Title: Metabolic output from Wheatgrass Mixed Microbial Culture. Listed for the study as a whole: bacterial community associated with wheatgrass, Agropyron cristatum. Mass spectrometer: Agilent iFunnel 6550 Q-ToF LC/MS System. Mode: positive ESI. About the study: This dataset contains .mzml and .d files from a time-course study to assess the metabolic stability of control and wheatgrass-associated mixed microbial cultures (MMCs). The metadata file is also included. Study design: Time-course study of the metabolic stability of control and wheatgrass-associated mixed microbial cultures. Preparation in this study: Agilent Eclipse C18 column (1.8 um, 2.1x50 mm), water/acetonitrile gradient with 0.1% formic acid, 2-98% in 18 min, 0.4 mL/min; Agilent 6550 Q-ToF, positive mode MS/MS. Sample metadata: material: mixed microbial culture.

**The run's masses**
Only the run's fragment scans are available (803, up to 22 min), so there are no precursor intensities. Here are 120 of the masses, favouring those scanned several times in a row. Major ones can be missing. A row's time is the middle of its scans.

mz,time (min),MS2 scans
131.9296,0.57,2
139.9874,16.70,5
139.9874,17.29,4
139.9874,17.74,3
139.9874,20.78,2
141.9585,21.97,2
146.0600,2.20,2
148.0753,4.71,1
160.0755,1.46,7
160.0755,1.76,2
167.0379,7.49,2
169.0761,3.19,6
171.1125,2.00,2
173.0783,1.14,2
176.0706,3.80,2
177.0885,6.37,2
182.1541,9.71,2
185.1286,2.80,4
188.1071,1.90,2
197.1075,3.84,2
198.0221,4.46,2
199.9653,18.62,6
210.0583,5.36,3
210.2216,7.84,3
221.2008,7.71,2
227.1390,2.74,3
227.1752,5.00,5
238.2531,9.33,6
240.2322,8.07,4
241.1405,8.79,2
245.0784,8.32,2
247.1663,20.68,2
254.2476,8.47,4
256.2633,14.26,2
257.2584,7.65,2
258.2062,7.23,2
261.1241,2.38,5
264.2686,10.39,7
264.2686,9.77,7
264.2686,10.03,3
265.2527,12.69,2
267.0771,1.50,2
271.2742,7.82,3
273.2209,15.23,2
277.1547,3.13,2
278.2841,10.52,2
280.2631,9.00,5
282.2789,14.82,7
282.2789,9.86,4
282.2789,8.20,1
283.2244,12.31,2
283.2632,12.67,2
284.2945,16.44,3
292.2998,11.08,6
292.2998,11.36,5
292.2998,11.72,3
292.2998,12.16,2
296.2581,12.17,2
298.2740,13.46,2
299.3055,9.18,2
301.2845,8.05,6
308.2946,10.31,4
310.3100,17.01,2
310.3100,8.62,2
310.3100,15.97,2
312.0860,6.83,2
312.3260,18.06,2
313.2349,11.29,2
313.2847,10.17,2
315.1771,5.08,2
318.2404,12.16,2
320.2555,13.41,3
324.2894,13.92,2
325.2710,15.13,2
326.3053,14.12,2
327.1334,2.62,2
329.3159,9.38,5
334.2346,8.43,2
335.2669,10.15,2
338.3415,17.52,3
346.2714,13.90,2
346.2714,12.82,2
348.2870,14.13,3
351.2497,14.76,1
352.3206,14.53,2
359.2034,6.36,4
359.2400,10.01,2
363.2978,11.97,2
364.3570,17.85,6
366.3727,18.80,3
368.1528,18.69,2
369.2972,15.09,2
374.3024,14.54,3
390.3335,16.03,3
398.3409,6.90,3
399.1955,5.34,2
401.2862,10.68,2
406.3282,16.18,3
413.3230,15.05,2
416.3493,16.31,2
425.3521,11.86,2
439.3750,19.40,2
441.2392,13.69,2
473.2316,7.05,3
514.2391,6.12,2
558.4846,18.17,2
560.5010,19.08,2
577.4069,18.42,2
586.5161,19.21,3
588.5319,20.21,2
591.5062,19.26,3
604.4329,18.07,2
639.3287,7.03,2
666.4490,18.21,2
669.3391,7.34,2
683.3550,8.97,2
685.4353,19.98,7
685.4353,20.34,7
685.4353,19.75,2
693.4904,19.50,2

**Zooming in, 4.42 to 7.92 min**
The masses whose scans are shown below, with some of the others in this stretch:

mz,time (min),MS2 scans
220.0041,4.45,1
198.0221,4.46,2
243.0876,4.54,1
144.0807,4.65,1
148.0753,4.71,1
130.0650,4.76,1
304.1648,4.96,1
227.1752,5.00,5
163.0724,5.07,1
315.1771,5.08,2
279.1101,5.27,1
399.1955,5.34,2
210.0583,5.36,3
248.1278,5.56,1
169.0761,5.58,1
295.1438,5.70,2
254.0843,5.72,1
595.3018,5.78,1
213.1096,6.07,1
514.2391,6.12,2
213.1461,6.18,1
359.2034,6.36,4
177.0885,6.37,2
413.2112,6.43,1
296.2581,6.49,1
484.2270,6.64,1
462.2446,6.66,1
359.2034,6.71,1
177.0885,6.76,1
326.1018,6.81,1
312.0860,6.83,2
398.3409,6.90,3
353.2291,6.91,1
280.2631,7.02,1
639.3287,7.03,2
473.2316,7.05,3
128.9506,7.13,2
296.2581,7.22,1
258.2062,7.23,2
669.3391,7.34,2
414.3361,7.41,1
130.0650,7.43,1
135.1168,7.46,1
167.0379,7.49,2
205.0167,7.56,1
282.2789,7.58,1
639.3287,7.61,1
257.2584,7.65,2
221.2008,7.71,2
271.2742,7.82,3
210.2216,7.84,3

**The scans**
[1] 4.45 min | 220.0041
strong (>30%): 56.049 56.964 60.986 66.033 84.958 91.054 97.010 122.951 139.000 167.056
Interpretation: The ion is C8H7NNaO3S+. Another ion of the same compound would help confirm this. Some main peaks are unassigned, so the spectrum may be mixed.

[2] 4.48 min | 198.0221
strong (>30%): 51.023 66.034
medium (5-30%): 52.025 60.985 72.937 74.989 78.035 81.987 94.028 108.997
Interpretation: Ion C8H8NO3S+, likely [M+H]+ of C8H7NO3S; structure open. Confidence 0.94.
Candidates for C8H7NO3S [M+H]+, with the chance of each: 0.13 6-methylsulfanylcarbonylpyridine-2-carboxylic acid, CSC(=O)c1cccc(C(=O)O)n1 (in silico); 0.87 other
Assigned peaks: m/z 51.023 C4H3+ (loss of C4H5NO3S); m/z 66.034 C4H4N+ (loss of C4H4O3S); m/z 74.989 C2H3OS+ (loss of C6H5NO2); m/z 81.987 C4H2S+•; m/z 94.028 C5H4NO+ (loss of C3H4O2S); m/z 108.997 C5H3NS+•

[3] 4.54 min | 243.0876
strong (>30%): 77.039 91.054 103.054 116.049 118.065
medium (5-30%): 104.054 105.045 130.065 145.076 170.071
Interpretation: Neutral formula C12H10N4O2 ([M+H]+); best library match lumichrome, SMILES Cc1cc2nc3[nH]c(=O)[nH]c(=O)c3nc2cc1C.
Assigned peaks: m/z 77.039 C6H5+ phenyl; m/z 91.054 C7H7+ (loss of C5H4N4O2); m/z 103.054 C8H7+ (loss of C4H4N4O2); m/z 105.045 C6H5N2+ (loss of C6H6N2O2); m/z 116.049 C8H6N+ (loss of C4H5N3O2); m/z 118.065 C8H8N+ (loss of C4H3N3O2); m/z 130.065 C9H8N+ (loss of C3H3N3O2); m/z 145.076 C9H9N2+ (loss of C3H2N2O2); m/z 170.071 C10H8N3+ (loss of C2H3NO2)

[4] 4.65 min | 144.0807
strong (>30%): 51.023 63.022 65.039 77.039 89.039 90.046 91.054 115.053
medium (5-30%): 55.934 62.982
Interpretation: The ion is C10H10N+. Confidence 1.00.
Assigned peaks: m/z 51.023 C4H3+ (loss of C6H7N); m/z 63.022 C5H3+ (loss of C5H7N); m/z 65.039 C5H5+ (loss of C5H5N); m/z 77.039 C6H5+ (loss of C4H5N); m/z 89.039 C7H5+ (loss of C3H5N); m/z 90.046 C7H6+•; m/z 91.054 C7H7+ (loss of C3H3N); m/z 115.053 C9H7+ (loss of CH3N)

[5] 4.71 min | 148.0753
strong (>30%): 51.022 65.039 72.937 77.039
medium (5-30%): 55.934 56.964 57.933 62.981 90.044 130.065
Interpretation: Ion C9H10NO+, likely [M+H]+ of C9H9NO; structure open. Confidence 0.92.
Assigned peaks: m/z 51.022 C4H3+ (loss of C5H7NO); m/z 65.039 C5H5+ (loss of C4H5NO); m/z 77.039 C6H5+ (loss of C3H5NO); m/z 130.065 C9H8N+ (loss of H2O)

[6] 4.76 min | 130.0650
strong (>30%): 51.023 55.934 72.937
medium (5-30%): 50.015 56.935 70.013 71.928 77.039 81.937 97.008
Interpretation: Comes out with scan 5, and the two masses fit one molecule, C9H9NO, as [M+H]+ there and [M+H-H2O]+ here. So this ion is probably C9H8N+.

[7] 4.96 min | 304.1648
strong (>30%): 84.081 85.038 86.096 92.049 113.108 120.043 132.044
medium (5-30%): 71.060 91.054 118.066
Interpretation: Small ions: 118.066 C8H8N+, 113.108 C6H13N2+, 91.054 C7H7+, 86.096 C5H12N+, 84.081 C5H10N+, 71.060 C3H7N2+.

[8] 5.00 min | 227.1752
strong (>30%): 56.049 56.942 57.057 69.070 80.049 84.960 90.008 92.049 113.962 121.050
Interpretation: Best ion formula, uncertain: C12H23N2O2+. Some main peaks are unassigned, so the spectrum may be mixed.

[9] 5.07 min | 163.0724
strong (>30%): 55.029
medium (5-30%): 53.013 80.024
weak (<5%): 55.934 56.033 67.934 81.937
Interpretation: Best ion formula, uncertain: C6H7N6+. Confidence 0.58.
Candidates for C6H6N6 [M+H]+, with the chance of each: 0.21 1,3,5-triazinane-1,3,5-tricarbonitrile, N#CN1CN(C#N)CN(C#N)C1; 0.04 N-[4,6-bis(methylideneamino)-1,3,5-triazin-2-yl]methanimine, C=Nc1nc(N=C)nc(N=C)n1; 0.75 other
Assigned peaks: m/z 53.013 C2HN2+ (loss of C4H6N4); m/z 55.029 C2H3N2+ (loss of C4H4N4); m/z 80.024 C3H2N3+ (loss of C3H5N3)

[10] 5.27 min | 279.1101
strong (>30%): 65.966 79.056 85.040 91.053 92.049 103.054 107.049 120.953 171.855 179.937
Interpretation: Small ions: 107.049 C7H7O+, 103.054 C8H7+, 91.053 C7H7+, 85.040 C3H5N2O+.

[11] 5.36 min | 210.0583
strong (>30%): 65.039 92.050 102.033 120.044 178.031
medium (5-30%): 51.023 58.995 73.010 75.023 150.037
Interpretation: The ion is C10H12NO2S+. Confidence 1.00.
Assigned peaks: m/z 51.023 C4H3+ (loss of C6H9NO2S); m/z 58.995 C2H3S+ (loss of C8H9NO2); m/z 65.039 C5H5+ (loss of C5H7NO2S); m/z 73.010 C3H5S+ (loss of C7H7NO2); m/z 92.050 C6H6N+ (loss of C4H6O2S); m/z 102.033 C7H4N+ (loss of C3H8O2S); m/z 120.044 C7H6NO+ (loss of C3H6OS); m/z 150.037 C8H8NS+ (loss of C2H4O2); m/z 178.031 C9H8NOS+ (loss of CH4O)

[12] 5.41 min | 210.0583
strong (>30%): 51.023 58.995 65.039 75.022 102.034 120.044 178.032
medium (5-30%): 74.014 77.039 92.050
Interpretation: The ion is C10H12NO2S+. Confidence 1.00.
Assigned peaks: m/z 51.023 C4H3+ (loss of C6H9NO2S); m/z 58.995 C2H3S+ (loss of C8H9NO2); m/z 65.039 C5H5+ (loss of C5H7NO2S); m/z 77.039 C6H5+ (loss of C4H7NO2S); m/z 92.050 C6H6N+ (loss of C4H6O2S); m/z 102.034 C7H4N+ (loss of C3H8O2S); m/z 120.044 C7H6NO+ (loss of C3H6OS); m/z 178.032 C9H8NOS+ (loss of CH4O)

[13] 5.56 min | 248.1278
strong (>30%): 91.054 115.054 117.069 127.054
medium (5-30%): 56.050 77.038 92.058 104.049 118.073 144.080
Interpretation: Ion C14H18NO3+, likely [M+H]+ of C14H17NO3; structure open. Confidence 0.93.
Assigned peaks: m/z 56.050 C3H6N+ (loss of C11H12O3); m/z 77.038 C6H5+ (loss of C8H13NO3); m/z 91.054 C7H7+ (loss of C7H11NO3); m/z 104.049 C7H6N+ (loss of C7H12O3); m/z 115.054 C9H7+ (loss of C5H11NO3); m/z 117.069 C9H9+ (loss of C5H9NO3); m/z 127.054 C10H7+ (loss of C4H11NO3); m/z 144.080 C10H10N+ (loss of C4H8O3)

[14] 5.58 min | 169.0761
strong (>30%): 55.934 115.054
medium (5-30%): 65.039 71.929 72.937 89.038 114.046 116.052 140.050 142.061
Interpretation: [M+H]+ of C11H8N2; a weak lead is Norharman, c1ccc2c(c1)[nH]c1cnccc12 or something close to it. Confidence 0.66.
Assigned peaks: m/z 65.039 C5H5+ (loss of C6H4N2); m/z 89.038 C7H5+ (loss of C4H4N2); m/z 114.046 C9H6+•; m/z 115.054 C9H7+ (loss of C2H2N2); m/z 140.050 C10H6N+ (loss of CH3N)

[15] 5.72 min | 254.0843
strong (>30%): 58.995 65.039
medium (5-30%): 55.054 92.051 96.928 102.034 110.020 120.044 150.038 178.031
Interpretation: Ion C12H16NO3S+, likely [M+H]+ of C12H15NO3S; structure open. Confidence 0.84.
Assigned peaks: m/z 55.054 C4H7+ (loss of C8H9NO3S); m/z 58.995 C2H3S+ (loss of C10H13NO3); m/z 65.039 C5H5+ (loss of C7H11NO3S); m/z 102.034 C7H4N+ (loss of C5H12O3S); m/z 120.044 C7H6NO+ (loss of C5H10O2S); m/z 150.038 C8H8NS+ (loss of C4H8O3); m/z 178.031 C9H8NOS+ (loss of C3H8O2)

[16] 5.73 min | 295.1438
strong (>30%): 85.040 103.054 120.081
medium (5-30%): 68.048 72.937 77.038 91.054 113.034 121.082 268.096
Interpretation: The ion is C18H19N2O2+. Confidence 0.95.
Candidates for C18H20N2O3 [M+H-H2O]+, with the chance of each: 0.25 Phe-Phe, NC(Cc1ccccc1)C(=O)NC(Cc1ccccc1)C(=O)O; 0.75 other
Assigned peaks: m/z 77.038 C6H5+; m/z 85.040 C3H5N2O+; m/z 91.054 C7H7+; m/z 103.054 C8H7+ (loss of C10H12N2O2); m/z 113.034 C4H5N2O2+ (loss of C14H14); m/z 120.081 C8H10N+ (loss of C10H9NO2)

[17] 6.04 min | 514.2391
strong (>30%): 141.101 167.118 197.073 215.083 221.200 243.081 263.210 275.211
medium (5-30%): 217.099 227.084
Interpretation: Small ions: 167.118 C9H15N2O+.

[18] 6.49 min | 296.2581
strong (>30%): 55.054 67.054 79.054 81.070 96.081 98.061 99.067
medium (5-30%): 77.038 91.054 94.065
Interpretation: Ion C18H34NO2+, likely [M+H]+ of C18H33NO2; structure open. Confidence 0.92.
Assigned peaks: m/z 55.054 C4H7+; m/z 67.054 C5H7+; m/z 77.038 C6H5+; m/z 79.054 C6H7+; m/z 81.070 C6H9+; m/z 91.054 C7H7+; m/z 94.065 C6H8N+; m/z 96.081 C6H10N+; m/z 98.061 C5H8NO+ (loss of C13H26O)

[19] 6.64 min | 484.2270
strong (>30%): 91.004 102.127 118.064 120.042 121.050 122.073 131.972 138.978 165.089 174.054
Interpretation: Small ions: 102.127 C6H16N+.

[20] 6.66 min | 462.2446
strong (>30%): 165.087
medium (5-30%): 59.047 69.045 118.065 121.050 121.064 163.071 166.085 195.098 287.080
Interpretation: Small ions: 118.065 C8H8N+, 69.045 C3H5N2+.

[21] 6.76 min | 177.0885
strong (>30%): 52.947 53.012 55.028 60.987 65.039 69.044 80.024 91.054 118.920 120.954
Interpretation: Small ions: 80.024 C3H2N3+, 69.044 C3H5N2+, 65.039 C5H5+.

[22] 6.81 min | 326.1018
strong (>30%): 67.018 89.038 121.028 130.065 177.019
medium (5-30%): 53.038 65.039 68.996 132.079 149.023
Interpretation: Ion C18H16NO5+, likely [M+H]+ of C18H15NO5; structure open. Confidence 0.93.
Assigned peaks: m/z 53.038 C4H5+; m/z 65.039 C5H5+; m/z 67.018 C4H3O+; m/z 68.996 C3HO2+; m/z 89.038 C7H5+; m/z 121.028 C7H5O2+; m/z 130.065 C9H8N+ (loss of C9H8O5); m/z 149.023 C8H5O3+ (loss of C10H11NO2)

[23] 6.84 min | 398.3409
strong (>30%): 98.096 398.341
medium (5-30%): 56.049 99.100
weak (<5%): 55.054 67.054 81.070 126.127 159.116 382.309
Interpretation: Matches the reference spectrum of Solanidine. Formula C27H43NO, ion [M+H]+, structure CC1CCC2C(C)C3C(CC4C5CC=C6CC(O)CCC6(C)C5CCC43C)N2C1.
Assigned peaks: m/z 55.054 C4H7+; m/z 56.049 C3H6N+; m/z 67.054 C5H7+; m/z 81.070 C6H9+; m/z 98.096 C6H12N+; m/z 126.127 C8H16N+; m/z 159.116 C12H15+; m/z 382.309 C26H40NO+ (loss of CH4); m/z 398.341 C27H44NO+ precursor

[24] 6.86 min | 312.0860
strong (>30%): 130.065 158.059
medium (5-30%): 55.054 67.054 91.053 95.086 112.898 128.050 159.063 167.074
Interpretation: Small ions: 130.065 C9H8N+, 128.050 C9H6N+, 95.086 C7H11+, 67.054 C5H7+, 55.054 C4H7+.

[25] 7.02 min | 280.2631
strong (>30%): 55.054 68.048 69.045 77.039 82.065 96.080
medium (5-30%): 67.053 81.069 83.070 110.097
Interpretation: The ion is C18H34NO+. Confidence 0.99.
Assigned peaks: m/z 55.054 C4H7+; m/z 67.053 C5H7+; m/z 68.048 C4H6N+; m/z 77.039 C6H5+; m/z 81.069 C6H9+ (loss of C12H25NO); m/z 82.065 C5H8N+ (loss of C13H26O); m/z 96.080 C6H10N+ (loss of C12H24O); m/z 110.097 C7H12N+ (loss of C11H22O)

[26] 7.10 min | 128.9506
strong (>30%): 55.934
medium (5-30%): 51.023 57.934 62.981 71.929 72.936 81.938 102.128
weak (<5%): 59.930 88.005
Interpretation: Reads as inorganic or metal-containing ion. Confidence 0.80.

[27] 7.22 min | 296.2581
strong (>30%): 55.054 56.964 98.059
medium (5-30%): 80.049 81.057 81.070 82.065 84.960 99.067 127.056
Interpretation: The ion is C18H34NO2+. Confidence 0.98.
Candidates for C18H35NO3 [M+H-H2O]+, with the chance of each: 0.07 N-palmitoylglycine, CCCCCCCCCCCCCCCC(=O)NCC(=O)O; 0.93 other
Assigned peaks: m/z 55.054 C4H7+; m/z 80.049 C5H6N+; m/z 81.070 C6H9+; m/z 82.065 C5H8N+; m/z 98.059 C5H8NO+ (loss of C13H26O)

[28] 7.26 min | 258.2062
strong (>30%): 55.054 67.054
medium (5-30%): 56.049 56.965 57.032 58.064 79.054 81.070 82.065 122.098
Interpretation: Ion C14H28NO3+, likely [M+H]+ of C14H27NO3; structure open. Confidence 0.82.
Assigned peaks: m/z 55.054 C4H7+; m/z 56.049 C3H6N+; m/z 57.032 C3H5O+; m/z 58.064 C3H8N+; m/z 67.054 C5H7+ (loss of C9H21NO3); m/z 79.054 C6H7+; m/z 81.070 C6H9+ (loss of C8H19NO3); m/z 82.065 C5H8N+ (loss of C9H20O3)

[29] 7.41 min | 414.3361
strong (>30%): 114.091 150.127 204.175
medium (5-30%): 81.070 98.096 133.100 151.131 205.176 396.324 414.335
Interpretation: Ion C27H44NO2+, likely [M+H]+ of C27H43NO2; structure open. Confidence 0.76.
Candidates for C27H43NO2 [M+H]+, with the chance of each: 0.10 CC1CCC2C(C)C3C(CC4C5CC=C6CC(O)CCC6(C)C5CCC43C)[N+]2([O-])C1 (in silico); 0.06 Rubijervine, CC1CCC2C(C)C3C(CC4C5CC=C6CC(O)CCC6(C)C5CC(O)C43C)N2C1; 0.84 other
Assigned peaks: m/z 81.070 C6H9+; m/z 98.096 C6H12N+; m/z 114.091 C6H12NO+; m/z 133.100 C10H13+; m/z 150.127 C10H16N+; m/z 204.175 C14H22N+; m/z 396.324 C27H42NO+ (loss of H2O); m/z 414.335 C27H44NO2+ precursor

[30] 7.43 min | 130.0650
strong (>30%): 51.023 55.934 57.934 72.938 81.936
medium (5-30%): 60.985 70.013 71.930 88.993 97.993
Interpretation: Best ion formula, uncertain: C9H8N+. Some main peaks are unassigned, so the spectrum may be mixed.

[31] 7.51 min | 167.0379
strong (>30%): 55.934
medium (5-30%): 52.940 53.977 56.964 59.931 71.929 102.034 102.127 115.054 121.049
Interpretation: Small ions: 102.034 C7H4N+.

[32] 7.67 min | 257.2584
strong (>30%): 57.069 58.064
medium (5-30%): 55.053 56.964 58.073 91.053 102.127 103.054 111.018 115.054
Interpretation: The ion is C15H33N2O+. A better scan would help confirm this.

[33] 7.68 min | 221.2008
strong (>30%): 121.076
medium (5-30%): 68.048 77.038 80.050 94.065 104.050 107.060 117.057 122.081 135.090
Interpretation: Ion C14H25N2+, likely [M+H]+ of C14H24N2; structure open. A better scan would help confirm this. Confidence 0.90.
Assigned peaks: m/z 77.038 C6H5+ (loss of C8H20N2); m/z 94.065 C6H8N+ (loss of C8H17N); m/z 104.050 C7H6N+; m/z 107.060 C6H7N2+ (loss of C8H18); m/z 121.076 C7H9N2+ (loss of C7H16)

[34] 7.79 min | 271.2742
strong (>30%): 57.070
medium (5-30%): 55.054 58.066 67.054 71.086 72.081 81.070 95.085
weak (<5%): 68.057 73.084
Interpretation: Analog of N-[3-(Dimethylamino)propyl]dodecanamide (CCCCCCCCCCCC(=O)NCCCN(C)C); mass difference -14.0157, -CH2. 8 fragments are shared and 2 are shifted. So [M+H]+ of C16H34N2O. Most simply one CH2 fewer (demethylated form or lower homolog), position undetermined. Treat the relationship as a lead only.
Assigned peaks: m/z 55.054 C4H7+; m/z 57.070 C4H9+; m/z 58.066 C3H8N+; m/z 67.054 C5H7+; m/z 71.086 C5H11+; m/z 72.081 C4H10N+ (loss of C12H25NO); m/z 81.070 C6H9+; m/z 95.085 C7H11+

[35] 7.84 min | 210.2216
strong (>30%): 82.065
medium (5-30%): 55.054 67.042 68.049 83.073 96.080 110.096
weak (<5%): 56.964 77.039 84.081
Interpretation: Ion C14H28N+, likely [M+H]+ of C14H27N; structure open. Confidence 0.97.
Candidates for C14H27N [M+H]+, with the chance of each: 0.19 5-decyl-2,3-dihydro-1H-pyrrole, CCCCCCCCCCC1=CCCN1; 0.15 CCCCCCCCCC1CCN=C1C (in silico); 0.66 other
Assigned peaks: m/z 55.054 C4H7+ (loss of C10H21N); m/z 68.049 C4H6N+ (loss of C10H22); m/z 82.065 C5H8N+ (loss of C9H20); m/z 84.081 C5H10N+ (loss of C9H18); m/z 96.080 C6H10N+ (loss of C8H18); m/z 110.096 C7H12N+ (loss of C7H16)

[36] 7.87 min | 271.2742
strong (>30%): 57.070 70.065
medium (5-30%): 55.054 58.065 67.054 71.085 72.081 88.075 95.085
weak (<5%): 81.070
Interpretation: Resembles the [M+H]+ spectrum of N-[3-(Dimethylamino)propyl]dodecanamide (CCCCCCCCCCCC(=O)NCCCN(C)C, m/z 285.2900); the precursor differs by -CH2. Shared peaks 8, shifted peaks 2. So [M+H]+ of C16H34N2O. The link is tentative.
Assigned peaks: m/z 55.054 C4H7+; m/z 57.070 C4H9+; m/z 58.065 C3H8N+; m/z 67.054 C5H7+; m/z 71.085 C5H11+; m/z 72.081 C4H10N+ (loss of C12H25NO); m/z 81.070 C6H9+; m/z 95.085 C7H11+

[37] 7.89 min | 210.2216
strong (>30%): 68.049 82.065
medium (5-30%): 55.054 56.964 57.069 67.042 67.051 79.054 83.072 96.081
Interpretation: Ion C14H28N+, likely [M+H]+ of C14H27N; structure open. Confidence 0.94.
Candidates for C14H27N [M+H]+, with the chance of each: 0.19 5-decyl-2,3-dihydro-1H-pyrrole, CCCCCCCCCCC1=CCCN1; 0.15 CCCCCCCCCC1CCN=C1C (in silico); 0.66 other
Assigned peaks: m/z 55.054 C4H7+ (loss of C10H21N); m/z 57.069 C4H9+ (loss of C10H19N); m/z 68.049 C4H6N+ (loss of C10H22); m/z 79.054 C6H7+; m/z 82.065 C5H8N+ (loss of C9H20); m/z 96.081 C6H10N+ (loss of C8H18)

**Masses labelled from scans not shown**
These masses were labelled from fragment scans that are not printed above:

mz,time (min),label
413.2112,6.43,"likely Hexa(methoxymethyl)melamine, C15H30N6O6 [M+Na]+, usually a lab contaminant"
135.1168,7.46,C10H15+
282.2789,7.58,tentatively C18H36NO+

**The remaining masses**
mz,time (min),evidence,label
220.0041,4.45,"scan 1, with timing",probably [M+Na]+ of the molecule that gives 198.0221 (C8H7NO3S)
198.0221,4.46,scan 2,probably C8H7NO3S [M+H]+
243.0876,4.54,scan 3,"putatively lumichrome, C12H10N4O2 [M+H]+"
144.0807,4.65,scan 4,C10H10N+
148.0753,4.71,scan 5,probably C9H9NO [M+H]+
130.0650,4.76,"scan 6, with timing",probably [M+H-H2O]+ of the molecule that gives 148.0753 (C9H9NO)
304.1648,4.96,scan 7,unassigned
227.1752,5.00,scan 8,tentatively C12H23N2O2+ (the spectrum may be mixed)
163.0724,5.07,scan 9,tentatively C6H7N6+
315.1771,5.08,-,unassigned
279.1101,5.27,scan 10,unassigned
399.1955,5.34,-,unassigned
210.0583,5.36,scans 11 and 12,C10H12NO2S+
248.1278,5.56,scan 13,probably C14H17NO3 [M+H]+
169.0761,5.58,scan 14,"tentatively Norharman or an isomer, C11H8N2 [M+H]+"
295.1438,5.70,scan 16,C18H19N2O2+
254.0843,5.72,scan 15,probably C12H15NO3S [M+H]+
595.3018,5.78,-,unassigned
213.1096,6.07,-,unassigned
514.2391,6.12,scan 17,unassigned
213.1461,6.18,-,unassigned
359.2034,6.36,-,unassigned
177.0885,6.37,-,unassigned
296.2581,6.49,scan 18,probably C18H33NO2 [M+H]+
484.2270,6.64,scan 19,unassigned
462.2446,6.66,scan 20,unassigned
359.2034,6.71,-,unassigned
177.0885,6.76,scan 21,unassigned
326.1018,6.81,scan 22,probably C18H15NO5 [M+H]+
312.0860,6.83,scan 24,unassigned
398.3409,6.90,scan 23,"putatively Solanidine, C27H43NO [M+H]+"
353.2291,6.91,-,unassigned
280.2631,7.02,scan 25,C18H34NO+
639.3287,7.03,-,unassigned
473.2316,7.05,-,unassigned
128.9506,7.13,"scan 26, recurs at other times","probably an inorganic or metal-containing ion (perhaps background, or a peak's tail)"
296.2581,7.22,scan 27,C18H34NO2+
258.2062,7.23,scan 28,probably C14H27NO3 [M+H]+
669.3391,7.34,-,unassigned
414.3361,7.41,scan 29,probably C27H43NO2 [M+H]+
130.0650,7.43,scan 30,tentatively C9H8N+ (the spectrum may be mixed)
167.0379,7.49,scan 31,unassigned
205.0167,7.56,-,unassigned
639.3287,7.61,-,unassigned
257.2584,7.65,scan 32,probably C15H33N2O+
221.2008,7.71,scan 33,probably C14H24N2 [M+H]+
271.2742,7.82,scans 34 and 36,probably C16H34N2O [M+H]+
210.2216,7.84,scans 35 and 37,probably C14H27N [M+H]+

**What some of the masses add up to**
- At 4.46 min, 2 masses probably come from one molecule, C8H7NO3S: 198.0221 [M+H]+ and 220.0041 [M+Na]+.
- At 4.71 min, 2 masses probably come from one molecule, C9H9NO: 148.0753 [M+H]+ and 130.0650 [M+H-H2O]+.